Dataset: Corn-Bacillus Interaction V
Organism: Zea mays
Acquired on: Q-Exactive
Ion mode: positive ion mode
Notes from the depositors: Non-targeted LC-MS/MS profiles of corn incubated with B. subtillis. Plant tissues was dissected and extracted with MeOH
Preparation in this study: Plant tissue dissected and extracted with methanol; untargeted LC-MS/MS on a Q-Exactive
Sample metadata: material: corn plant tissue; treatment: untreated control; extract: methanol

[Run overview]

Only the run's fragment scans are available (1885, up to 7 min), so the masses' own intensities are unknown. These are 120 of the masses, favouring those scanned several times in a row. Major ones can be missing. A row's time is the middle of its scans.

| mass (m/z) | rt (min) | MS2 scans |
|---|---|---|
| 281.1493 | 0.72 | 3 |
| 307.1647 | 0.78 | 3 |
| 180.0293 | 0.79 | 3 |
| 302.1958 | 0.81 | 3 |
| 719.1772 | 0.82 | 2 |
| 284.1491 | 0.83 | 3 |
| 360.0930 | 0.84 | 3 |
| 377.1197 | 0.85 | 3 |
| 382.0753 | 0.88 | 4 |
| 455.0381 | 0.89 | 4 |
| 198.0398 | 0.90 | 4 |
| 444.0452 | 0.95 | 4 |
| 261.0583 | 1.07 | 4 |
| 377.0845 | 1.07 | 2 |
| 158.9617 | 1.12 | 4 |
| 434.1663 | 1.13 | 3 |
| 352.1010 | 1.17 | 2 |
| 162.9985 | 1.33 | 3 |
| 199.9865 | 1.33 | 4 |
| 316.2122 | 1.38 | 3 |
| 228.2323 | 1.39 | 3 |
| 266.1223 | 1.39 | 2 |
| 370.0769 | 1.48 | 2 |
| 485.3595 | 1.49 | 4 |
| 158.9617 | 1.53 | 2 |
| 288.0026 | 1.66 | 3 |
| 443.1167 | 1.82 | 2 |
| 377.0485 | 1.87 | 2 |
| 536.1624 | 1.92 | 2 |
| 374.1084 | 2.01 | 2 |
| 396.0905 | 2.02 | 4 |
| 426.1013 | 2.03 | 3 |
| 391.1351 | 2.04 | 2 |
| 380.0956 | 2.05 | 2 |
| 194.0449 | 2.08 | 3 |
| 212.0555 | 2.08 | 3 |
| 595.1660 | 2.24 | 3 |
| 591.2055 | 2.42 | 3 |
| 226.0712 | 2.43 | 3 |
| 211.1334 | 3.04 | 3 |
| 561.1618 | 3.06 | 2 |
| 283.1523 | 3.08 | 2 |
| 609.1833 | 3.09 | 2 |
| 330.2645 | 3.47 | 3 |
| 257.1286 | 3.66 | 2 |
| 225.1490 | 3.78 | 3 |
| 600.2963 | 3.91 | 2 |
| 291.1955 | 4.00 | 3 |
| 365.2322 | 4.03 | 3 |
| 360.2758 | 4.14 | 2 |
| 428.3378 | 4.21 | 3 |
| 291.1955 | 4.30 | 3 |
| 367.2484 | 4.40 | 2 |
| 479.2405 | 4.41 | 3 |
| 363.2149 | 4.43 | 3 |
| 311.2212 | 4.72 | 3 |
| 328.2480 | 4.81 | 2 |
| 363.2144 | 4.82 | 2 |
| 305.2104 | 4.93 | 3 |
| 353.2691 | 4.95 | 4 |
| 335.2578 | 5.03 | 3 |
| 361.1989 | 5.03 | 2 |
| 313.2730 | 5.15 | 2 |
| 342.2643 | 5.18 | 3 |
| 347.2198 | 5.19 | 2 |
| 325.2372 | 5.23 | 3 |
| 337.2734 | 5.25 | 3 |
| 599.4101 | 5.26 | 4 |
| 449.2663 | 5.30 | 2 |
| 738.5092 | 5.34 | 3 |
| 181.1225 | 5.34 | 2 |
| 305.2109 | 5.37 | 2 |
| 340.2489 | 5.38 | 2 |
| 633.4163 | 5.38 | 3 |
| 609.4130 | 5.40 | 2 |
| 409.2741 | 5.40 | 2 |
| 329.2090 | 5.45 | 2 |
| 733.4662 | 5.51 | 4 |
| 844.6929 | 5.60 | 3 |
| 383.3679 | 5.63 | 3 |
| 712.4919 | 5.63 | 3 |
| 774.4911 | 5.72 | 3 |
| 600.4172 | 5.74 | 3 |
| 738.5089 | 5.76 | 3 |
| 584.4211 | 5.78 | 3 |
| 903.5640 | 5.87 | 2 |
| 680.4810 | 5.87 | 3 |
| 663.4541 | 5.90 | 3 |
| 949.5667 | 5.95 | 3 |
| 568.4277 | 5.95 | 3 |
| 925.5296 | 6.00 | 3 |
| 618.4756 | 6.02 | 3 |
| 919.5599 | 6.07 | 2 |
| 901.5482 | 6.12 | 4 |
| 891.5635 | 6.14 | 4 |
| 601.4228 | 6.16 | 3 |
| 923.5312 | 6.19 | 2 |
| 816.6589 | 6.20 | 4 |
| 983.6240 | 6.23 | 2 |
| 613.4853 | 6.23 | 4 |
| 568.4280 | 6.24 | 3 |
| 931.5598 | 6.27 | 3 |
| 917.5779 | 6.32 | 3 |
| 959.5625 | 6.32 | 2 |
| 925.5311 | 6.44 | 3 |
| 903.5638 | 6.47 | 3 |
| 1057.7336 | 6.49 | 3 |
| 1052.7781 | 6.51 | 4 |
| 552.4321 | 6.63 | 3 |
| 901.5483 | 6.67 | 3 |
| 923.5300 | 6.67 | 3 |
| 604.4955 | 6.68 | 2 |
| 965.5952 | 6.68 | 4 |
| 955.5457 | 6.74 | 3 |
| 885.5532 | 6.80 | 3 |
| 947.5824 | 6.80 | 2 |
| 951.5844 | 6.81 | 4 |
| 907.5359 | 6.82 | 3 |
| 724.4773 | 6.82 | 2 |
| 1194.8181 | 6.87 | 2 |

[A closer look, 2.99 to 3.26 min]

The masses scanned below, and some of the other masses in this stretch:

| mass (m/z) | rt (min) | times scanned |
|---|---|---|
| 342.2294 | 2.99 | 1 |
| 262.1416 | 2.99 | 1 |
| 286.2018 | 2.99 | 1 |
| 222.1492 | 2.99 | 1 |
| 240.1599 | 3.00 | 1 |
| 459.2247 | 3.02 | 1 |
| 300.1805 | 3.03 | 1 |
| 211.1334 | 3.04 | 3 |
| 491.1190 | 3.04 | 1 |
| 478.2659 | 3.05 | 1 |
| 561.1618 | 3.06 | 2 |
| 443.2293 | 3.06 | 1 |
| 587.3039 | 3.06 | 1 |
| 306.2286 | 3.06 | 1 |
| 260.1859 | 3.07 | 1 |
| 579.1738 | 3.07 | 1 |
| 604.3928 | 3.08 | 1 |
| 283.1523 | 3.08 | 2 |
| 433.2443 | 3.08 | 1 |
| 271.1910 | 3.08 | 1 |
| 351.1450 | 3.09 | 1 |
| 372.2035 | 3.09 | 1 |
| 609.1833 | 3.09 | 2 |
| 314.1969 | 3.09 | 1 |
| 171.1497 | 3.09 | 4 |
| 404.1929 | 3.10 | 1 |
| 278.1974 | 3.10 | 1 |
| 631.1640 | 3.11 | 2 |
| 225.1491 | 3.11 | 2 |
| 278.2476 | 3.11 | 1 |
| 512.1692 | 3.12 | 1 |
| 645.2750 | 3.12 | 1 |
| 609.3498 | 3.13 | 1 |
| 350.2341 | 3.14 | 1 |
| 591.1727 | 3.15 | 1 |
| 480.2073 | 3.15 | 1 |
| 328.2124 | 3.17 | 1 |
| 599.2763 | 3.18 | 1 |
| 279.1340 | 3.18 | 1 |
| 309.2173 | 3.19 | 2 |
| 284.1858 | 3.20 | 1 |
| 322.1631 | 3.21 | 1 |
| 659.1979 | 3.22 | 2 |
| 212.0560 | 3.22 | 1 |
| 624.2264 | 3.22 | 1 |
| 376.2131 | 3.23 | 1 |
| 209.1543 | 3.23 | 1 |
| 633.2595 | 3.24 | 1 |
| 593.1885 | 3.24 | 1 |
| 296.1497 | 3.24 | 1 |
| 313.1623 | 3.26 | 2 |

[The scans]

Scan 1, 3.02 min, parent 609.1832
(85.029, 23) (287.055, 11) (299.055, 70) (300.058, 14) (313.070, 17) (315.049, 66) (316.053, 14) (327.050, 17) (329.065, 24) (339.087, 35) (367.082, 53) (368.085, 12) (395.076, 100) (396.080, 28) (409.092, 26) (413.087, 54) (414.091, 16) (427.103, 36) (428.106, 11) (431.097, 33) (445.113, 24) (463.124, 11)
Composition C28H33O15+; not identified further.
Peaks:
85.029 = C4H5O2+
287.055 = C15H11O6+
299.055 = C16H11O6+
313.070 = C17H13O6+
315.049 = C16H11O7+
327.050 = C17H11O7+
329.065 = C17H13O7+
339.087 = C19H15O6+
367.082 = C20H15O7+
413.087 = C21H17O9+
427.103 = C22H19O9+
431.097 = C21H19O10+
445.113 = C22H21O10+
463.124 = C22H23O11+

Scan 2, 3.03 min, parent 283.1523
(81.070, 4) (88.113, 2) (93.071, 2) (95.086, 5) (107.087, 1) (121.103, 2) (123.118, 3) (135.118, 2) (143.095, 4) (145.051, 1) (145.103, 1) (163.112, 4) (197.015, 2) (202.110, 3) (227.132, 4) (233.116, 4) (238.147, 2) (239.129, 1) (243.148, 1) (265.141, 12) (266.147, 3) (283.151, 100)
Best ion formula, uncertain: C13H24NaO5+. A better scan would help confirm this.

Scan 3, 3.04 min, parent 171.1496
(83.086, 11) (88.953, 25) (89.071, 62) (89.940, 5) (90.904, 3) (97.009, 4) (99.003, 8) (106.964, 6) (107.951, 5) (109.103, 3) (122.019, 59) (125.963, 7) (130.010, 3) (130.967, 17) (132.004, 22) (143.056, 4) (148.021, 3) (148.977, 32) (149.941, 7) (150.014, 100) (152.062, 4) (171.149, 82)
Best ion formula, uncertain: C9H19N2O+. The call may need more than this one scan. Much of the strong signal is not assigned to this ion.

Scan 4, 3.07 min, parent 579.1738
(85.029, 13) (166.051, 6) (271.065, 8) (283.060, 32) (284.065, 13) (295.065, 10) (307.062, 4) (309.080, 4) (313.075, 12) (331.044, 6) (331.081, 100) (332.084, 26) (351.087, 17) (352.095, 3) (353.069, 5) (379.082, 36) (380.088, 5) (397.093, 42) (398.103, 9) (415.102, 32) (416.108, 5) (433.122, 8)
[M+H]+ of C27H30O14; a weak lead is isovitexin 2''-O-rhamnoside, CC1OC(OC2C(c3c(O)cc4oc(-c5ccc(O)cc5)cc(=O)c4c3O)OC(CO)C(O)C2O)C(O)C(O)C1O or something close to it. A better scan would help confirm this.
Peaks:
85.029 = C4H5O2+
283.060 = C16H11O5+
331.044 = C16H11O8+
331.081 = C17H15O7+
351.087 = C20H15O6+
397.093 = C21H17O8+
415.102 = C21H19O9+

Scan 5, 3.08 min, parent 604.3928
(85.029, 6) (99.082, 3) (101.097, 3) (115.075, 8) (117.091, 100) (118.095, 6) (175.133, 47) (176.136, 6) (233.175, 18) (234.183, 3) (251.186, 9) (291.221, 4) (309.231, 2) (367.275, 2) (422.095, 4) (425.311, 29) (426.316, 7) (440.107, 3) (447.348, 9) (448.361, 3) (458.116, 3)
C27H58NO13+; most likely C27H54O13 as [M+NH4]+. No structure assigned.
Peaks:
85.029 = C4H5O2+
115.075 = C6H11O2+
117.091 = C6H13O2+
175.133 = C9H19O3+
233.175 = C12H25O4+
251.186 = C12H27O5+
425.311 = C21H45O8+
Possible structures for C27H54O13 [M+NH4]+ (probability):
CC(O)COC(C)COC(C)COC(C)COC(C)COC(C)COC(C)COC1OC(CO)C(O)C(O)C1O (in silico), p=14%
CC(CO)OCC(C)OCC(C)OCC(C)OCC(C)OCC(C)OCC(C)OC1OC(CO)C(O)C(O)C1O (in silico), p=4%
none of these, p=82%

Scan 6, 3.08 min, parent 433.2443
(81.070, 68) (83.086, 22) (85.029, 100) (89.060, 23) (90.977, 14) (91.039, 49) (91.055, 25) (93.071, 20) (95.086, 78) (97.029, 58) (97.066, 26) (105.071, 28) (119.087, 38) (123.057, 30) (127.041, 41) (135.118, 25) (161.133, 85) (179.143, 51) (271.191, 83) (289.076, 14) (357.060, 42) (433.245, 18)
Mass differences fit C6H10O5 to 271.191. By mass alone: 161.133 C12H17+, 97.029 C5H5O2+, 95.086 C7H11+, 93.071 C7H9+, 91.039 C3H7O3+, 89.060 C4H9O2+, 85.029 C4H5O2+, 83.086 C6H11+, 81.070 C6H9+. Commonly read as 89.060 (polyethylene glycol unit), though other structures fit.

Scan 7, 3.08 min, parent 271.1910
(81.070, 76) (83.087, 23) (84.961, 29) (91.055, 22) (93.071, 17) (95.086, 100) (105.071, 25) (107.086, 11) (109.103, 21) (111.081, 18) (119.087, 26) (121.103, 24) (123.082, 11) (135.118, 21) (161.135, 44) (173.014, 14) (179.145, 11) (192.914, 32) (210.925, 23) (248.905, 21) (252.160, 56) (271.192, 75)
By mass alone: 95.086 C7H11+, 93.071 C7H9+, 81.070 C6H9+.

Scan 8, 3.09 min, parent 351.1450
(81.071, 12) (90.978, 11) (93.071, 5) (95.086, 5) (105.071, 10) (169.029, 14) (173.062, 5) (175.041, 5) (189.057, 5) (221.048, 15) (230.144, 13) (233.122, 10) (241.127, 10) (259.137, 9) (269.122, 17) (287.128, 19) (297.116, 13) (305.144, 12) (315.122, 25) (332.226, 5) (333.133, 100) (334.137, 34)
Best ion formula, uncertain: C18H23O7+. A better scan would help confirm this.
Peaks:
81.071 = C6H9+
93.071 = C7H9+
95.086 = C7H11+
287.128 = C17H19O4+
315.122 = C18H19O5+
333.133 = C18H21O6+

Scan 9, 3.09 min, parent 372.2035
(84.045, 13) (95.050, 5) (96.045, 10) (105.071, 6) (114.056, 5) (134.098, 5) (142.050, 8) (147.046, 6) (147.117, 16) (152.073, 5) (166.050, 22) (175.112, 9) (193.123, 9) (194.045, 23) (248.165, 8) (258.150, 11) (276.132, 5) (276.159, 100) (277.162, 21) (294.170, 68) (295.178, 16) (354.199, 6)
Best ion formula, uncertain: C18H30NO7+.
Peaks:
84.045 = C4H6NO+
95.050 = C6H7O+
96.045 = C5H6NO+
142.050 = C6H8NO3+
147.117 = C11H15+
166.050 = C8H8NO3+
175.112 = C12H15O+
193.123 = C12H17O2+
194.045 = C9H8NO4+
248.165 = C15H22NO2+
258.150 = C16H20NO2+
276.159 = C16H22NO3+
294.170 = C16H24NO4+
295.178 = C16H25NO4+•

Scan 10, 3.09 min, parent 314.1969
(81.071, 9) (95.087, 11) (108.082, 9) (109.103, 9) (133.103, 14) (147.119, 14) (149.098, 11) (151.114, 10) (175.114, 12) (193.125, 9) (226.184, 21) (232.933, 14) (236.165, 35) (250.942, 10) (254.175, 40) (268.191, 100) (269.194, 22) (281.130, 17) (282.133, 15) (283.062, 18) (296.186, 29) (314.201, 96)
Mass differences fit H2O to 296.186, CH2O2 to 268.191, C2H4O2 to 254.175. Ranked ion formulas (unconfirmed): C16H28NO5+ 0.91. If right, neutral C16H27NO5, [M+H]+. Assuming C16H28NO5+: fragment formulas: 296.186 C16H26NO4+, 268.191 C15H26NO3+, 254.175 C14H24NO3+, 236.165 C14H22NO2+, 108.082 C7H10N+, 81.071 C6H9+.

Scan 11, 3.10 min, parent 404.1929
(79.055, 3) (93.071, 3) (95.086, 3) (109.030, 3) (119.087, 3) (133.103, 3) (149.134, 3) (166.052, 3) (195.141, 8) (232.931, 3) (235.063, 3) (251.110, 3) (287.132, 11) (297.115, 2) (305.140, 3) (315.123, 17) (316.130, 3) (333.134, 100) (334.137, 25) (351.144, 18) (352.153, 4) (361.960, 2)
C18H30NO9+; most likely C18H26O9 as [M+NH4]+. No structure assigned.
Peaks:
315.123 = C18H19O5+
333.134 = C18H21O6+
351.144 = C18H23O7+
Possible structures for C18H26O9 [M+NH4]+ (probability):
O=C(O)CCC1(CCC(=O)O)CCCC(CCC(=O)O)(CCC(=O)O)C1=O, p=17%
O=C(O)CCC1(CCC(=O)O)CCCC2(CCC(=O)O)CCC(=O)OC12O, p=5%
O=C(O)CC(CCCC1=CCC(CCCC(CC(=O)O)C(=O)O)O1)C(=O)O, p=5%
O=C(O)CCC1(CCC(=O)O)CCCC(=O)C1(CCC(=O)O)CCC(=O)O, p=4%
none of these, p=69%

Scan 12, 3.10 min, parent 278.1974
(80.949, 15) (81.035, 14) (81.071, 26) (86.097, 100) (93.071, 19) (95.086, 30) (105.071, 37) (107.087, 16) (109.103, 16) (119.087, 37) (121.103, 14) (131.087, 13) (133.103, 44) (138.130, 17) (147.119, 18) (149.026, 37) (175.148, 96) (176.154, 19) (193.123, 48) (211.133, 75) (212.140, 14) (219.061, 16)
Best ion formula, uncertain: C13H28NO5+. This ion alone may not settle the call.

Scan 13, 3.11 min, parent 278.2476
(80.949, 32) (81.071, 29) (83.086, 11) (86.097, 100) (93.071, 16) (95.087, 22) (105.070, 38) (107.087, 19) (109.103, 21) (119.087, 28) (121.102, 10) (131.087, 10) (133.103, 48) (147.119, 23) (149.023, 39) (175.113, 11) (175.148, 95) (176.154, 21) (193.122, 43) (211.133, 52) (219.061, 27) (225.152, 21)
By mass alone: 105.070 C8H9+, 93.071 C7H9+, 86.097 C5H12N+, 83.086 C6H11+. Commonly read as 86.097 (leucine or isoleucine immonium), though other structures fit.

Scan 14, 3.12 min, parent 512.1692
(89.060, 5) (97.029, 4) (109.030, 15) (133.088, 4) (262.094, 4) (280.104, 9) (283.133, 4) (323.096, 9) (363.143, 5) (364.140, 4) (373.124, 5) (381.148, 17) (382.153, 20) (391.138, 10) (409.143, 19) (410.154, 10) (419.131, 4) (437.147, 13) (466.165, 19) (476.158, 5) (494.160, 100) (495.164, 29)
Mass differences fit H2O to 494.160, CH2O2 to 466.165. By mass alone: 89.060 C4H9O2+.

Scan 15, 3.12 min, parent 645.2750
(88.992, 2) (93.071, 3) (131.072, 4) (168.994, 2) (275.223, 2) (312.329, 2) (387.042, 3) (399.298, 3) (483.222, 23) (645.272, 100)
C28H46NaO15+; most likely C28H46O15 as [M+Na]+. No structure assigned. This ion alone may not settle the call.
Peaks:
93.071 = C7H9+
275.223 = C15H31O4+
387.042 = C11H15O15+
645.272 = C28H46NaO15+ precursor

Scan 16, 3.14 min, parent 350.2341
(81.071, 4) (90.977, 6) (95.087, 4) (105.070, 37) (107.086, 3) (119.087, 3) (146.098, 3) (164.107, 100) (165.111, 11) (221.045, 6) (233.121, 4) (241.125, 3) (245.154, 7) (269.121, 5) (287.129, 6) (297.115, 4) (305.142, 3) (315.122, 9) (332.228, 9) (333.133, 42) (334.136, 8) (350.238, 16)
By mass alone: 164.107 C10H14NO+, 105.070 C8H9+.

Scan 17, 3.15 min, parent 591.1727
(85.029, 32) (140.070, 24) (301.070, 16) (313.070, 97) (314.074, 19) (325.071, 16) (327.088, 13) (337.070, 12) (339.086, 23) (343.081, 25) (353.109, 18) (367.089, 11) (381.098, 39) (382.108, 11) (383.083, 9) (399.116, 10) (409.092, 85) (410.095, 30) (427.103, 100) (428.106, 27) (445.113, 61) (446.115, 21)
C28H31O14+; most likely C28H30O14 as [M+H]+. No structure assigned.
Peaks:
85.029 = C4H5O2+
301.070 = C16H13O6+
313.070 = C17H13O6+
325.071 = C18H13O6+
327.088 = C18H15O6+
337.070 = C19H13O6+
339.086 = C19H15O6+
343.081 = C18H15O7+
353.109 = C13H21O11+
381.098 = C21H17O7+
383.083 = C13H19O13+
409.092 = C22H17O8+
427.103 = C22H19O9+
445.113 = C22H21O10+
Possible structures for C28H30O14 [M+H]+ (probability):
COc1cc(-c2cc(=O)c3c(O)c(C4OC(C)C(O)C(=O)C4OC4OC(C)C(O)C(O)C4O)c(O)cc3o2)ccc1O (in silico), p=13%
none of these, p=87%

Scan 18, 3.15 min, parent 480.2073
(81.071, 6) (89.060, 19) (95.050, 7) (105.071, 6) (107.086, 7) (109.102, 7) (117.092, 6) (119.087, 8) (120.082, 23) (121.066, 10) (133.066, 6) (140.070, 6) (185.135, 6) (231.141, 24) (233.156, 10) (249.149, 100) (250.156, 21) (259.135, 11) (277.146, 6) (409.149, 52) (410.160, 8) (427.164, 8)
By mass alone: 107.086 C8H11+, 95.050 C6H7O+, 89.060 C4H9O2+. Commonly read as 89.060 (polyethylene glycol unit), though other structures fit.

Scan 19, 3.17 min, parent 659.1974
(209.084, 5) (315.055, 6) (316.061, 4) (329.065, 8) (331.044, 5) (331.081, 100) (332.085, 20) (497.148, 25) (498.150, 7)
Best ion formula, uncertain: C32H35O15+. This ion alone may not settle the call.
Peaks:
315.055 = C9H15O12+
329.065 = C17H13O7+
331.044 = C16H11O8+
331.081 = C17H15O7+

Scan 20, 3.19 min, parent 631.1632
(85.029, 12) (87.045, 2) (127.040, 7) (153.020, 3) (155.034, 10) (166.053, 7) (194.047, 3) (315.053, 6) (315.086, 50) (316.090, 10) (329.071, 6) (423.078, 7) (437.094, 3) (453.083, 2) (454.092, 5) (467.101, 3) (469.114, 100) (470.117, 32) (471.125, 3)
C28H32NaO15+; most likely C28H32O15 as [M+Na]+. No structure assigned. This ion alone may not settle the call.
Peaks:
85.029 = C4H5O2+
155.034 = C7H7O4+
315.053 = C7H16NaO12+
329.071 = C10H17O12+
423.078 = C15H19O14+
469.114 = C24H21O10+

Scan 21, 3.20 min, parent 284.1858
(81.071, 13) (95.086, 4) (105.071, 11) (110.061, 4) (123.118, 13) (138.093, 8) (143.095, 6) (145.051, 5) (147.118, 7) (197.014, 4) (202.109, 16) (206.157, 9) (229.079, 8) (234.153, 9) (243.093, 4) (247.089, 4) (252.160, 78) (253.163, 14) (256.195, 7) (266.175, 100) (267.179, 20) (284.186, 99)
Composition C15H26NO4+; not identified further. May be an in-source fragment.
Peaks:
81.071 = C6H9+
95.086 = C7H11+
252.160 = C14H22NO3+
266.175 = C15H24NO3+
284.186 = C15H26NO4+ precursor

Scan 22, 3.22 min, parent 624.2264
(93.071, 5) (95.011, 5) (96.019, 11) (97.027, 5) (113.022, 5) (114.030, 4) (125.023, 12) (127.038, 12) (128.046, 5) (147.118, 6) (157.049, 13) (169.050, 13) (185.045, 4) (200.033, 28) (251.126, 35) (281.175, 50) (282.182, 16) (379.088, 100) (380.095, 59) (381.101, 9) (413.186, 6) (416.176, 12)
By mass alone: 96.019 C3H2N3O+, 93.071 C7H9+.

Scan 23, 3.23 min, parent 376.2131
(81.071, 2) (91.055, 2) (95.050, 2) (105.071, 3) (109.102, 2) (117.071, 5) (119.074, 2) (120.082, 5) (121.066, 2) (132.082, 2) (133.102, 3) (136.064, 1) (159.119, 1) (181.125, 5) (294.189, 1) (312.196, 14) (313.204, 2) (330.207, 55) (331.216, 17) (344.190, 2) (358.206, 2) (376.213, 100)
Best ion formula, uncertain: C21H30NO5+.
Peaks:
81.071 = C6H9+
105.071 = C8H9+
121.066 = C8H9O+
312.196 = C20H26NO2+
330.207 = C20H28NO3+
376.213 = C21H30NO5+ precursor

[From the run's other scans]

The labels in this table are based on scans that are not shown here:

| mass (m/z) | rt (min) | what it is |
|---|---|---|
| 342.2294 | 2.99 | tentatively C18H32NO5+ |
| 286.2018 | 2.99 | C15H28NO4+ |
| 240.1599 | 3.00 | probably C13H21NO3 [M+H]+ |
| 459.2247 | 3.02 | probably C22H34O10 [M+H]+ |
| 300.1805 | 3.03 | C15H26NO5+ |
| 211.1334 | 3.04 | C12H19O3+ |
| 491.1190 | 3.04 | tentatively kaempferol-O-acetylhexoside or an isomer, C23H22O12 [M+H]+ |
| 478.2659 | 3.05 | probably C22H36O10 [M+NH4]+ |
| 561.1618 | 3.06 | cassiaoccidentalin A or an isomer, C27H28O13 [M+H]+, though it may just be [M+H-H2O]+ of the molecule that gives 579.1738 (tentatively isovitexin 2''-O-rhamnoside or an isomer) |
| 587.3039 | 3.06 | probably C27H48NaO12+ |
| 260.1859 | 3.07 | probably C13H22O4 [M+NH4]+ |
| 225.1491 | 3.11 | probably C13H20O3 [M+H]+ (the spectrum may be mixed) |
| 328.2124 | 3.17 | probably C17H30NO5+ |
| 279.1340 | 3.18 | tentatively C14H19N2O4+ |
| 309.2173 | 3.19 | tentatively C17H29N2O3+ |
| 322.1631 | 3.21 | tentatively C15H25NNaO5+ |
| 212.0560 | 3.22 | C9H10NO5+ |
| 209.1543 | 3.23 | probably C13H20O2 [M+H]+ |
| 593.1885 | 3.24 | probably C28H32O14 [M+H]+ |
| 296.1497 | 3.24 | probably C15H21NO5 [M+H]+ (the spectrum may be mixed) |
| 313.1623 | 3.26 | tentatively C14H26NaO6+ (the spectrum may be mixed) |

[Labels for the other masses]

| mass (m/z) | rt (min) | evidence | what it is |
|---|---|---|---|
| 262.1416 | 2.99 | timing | probably [M+Na]+ of the molecule that gives 240.1599 (C13H21NO3) |
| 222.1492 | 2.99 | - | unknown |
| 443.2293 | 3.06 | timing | probably [M+H-H2O]+ of the molecule that gives 478.2659 (C22H36O10) |
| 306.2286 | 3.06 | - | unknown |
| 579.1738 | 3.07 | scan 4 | tentatively isovitexin 2''-O-rhamnoside or an isomer, C27H30O14 [M+H]+ |
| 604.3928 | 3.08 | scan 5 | probably C27H54O13 [M+NH4]+ |
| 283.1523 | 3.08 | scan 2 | tentatively C13H24NaO5+ |
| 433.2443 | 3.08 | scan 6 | unknown |
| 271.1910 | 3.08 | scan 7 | unknown |
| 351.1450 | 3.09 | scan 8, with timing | probably [M+H-2H2O]+ of the molecule that gives 404.1929 (C18H26O9) |
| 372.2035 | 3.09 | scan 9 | tentatively C18H30NO7+ |
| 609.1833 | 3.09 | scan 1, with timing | probably [M+H]+ of the molecule that gives 631.1640 (C28H32O15) |
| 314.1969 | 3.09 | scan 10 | unknown |
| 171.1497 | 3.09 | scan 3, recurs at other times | tentatively C9H19N2O+ (the spectrum may be mixed) (perhaps background, or a peak's tail) |
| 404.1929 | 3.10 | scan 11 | probably C18H26O9 [M+NH4]+ |
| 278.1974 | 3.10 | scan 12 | tentatively C13H28NO5+ |
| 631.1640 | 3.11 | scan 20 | probably C28H32O15 [M+Na]+ |
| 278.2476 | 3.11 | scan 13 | unknown |
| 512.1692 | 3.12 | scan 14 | unknown |
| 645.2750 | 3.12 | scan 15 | probably C28H46O15 [M+Na]+ |
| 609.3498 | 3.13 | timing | probably [M+Na]+ of the molecule that gives 604.3928 (C27H54O13) |
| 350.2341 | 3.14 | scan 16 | unknown |
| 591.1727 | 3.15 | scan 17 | probably C28H30O14 [M+H]+ |
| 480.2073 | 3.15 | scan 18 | unknown |
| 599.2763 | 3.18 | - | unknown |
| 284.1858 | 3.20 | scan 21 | probably C15H26NO4+ |
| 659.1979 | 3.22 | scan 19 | tentatively C32H35O15+ |
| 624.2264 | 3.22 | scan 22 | unknown |
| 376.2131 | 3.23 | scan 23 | tentatively C21H30NO5+ |
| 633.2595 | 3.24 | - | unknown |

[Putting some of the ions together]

- At 3.00 min, 2 masses probably come from one molecule, C13H21NO3: 240.1599 [M+H]+ and 262.1416 [M+Na]+.
- At 3.05 min, 2 masses probably come from one molecule, C22H36O10: 478.2659 [M+NH4]+ and 443.2293 [M+H-H2O]+.
- At 3.08 min, 2 masses probably come from one molecule, C27H54O13: 604.3928 [M+NH4]+ and 609.3498 [M+Na]+.
- At 3.10 min, 2 masses probably come from one molecule, C18H26O9: 404.1929 [M+NH4]+ and 351.1450 [M+H-2H2O]+.
- At 3.11 min, 2 masses probably come from one molecule, C28H32O15: 631.1640 [M+Na]+ and 609.1833 [M+H]+.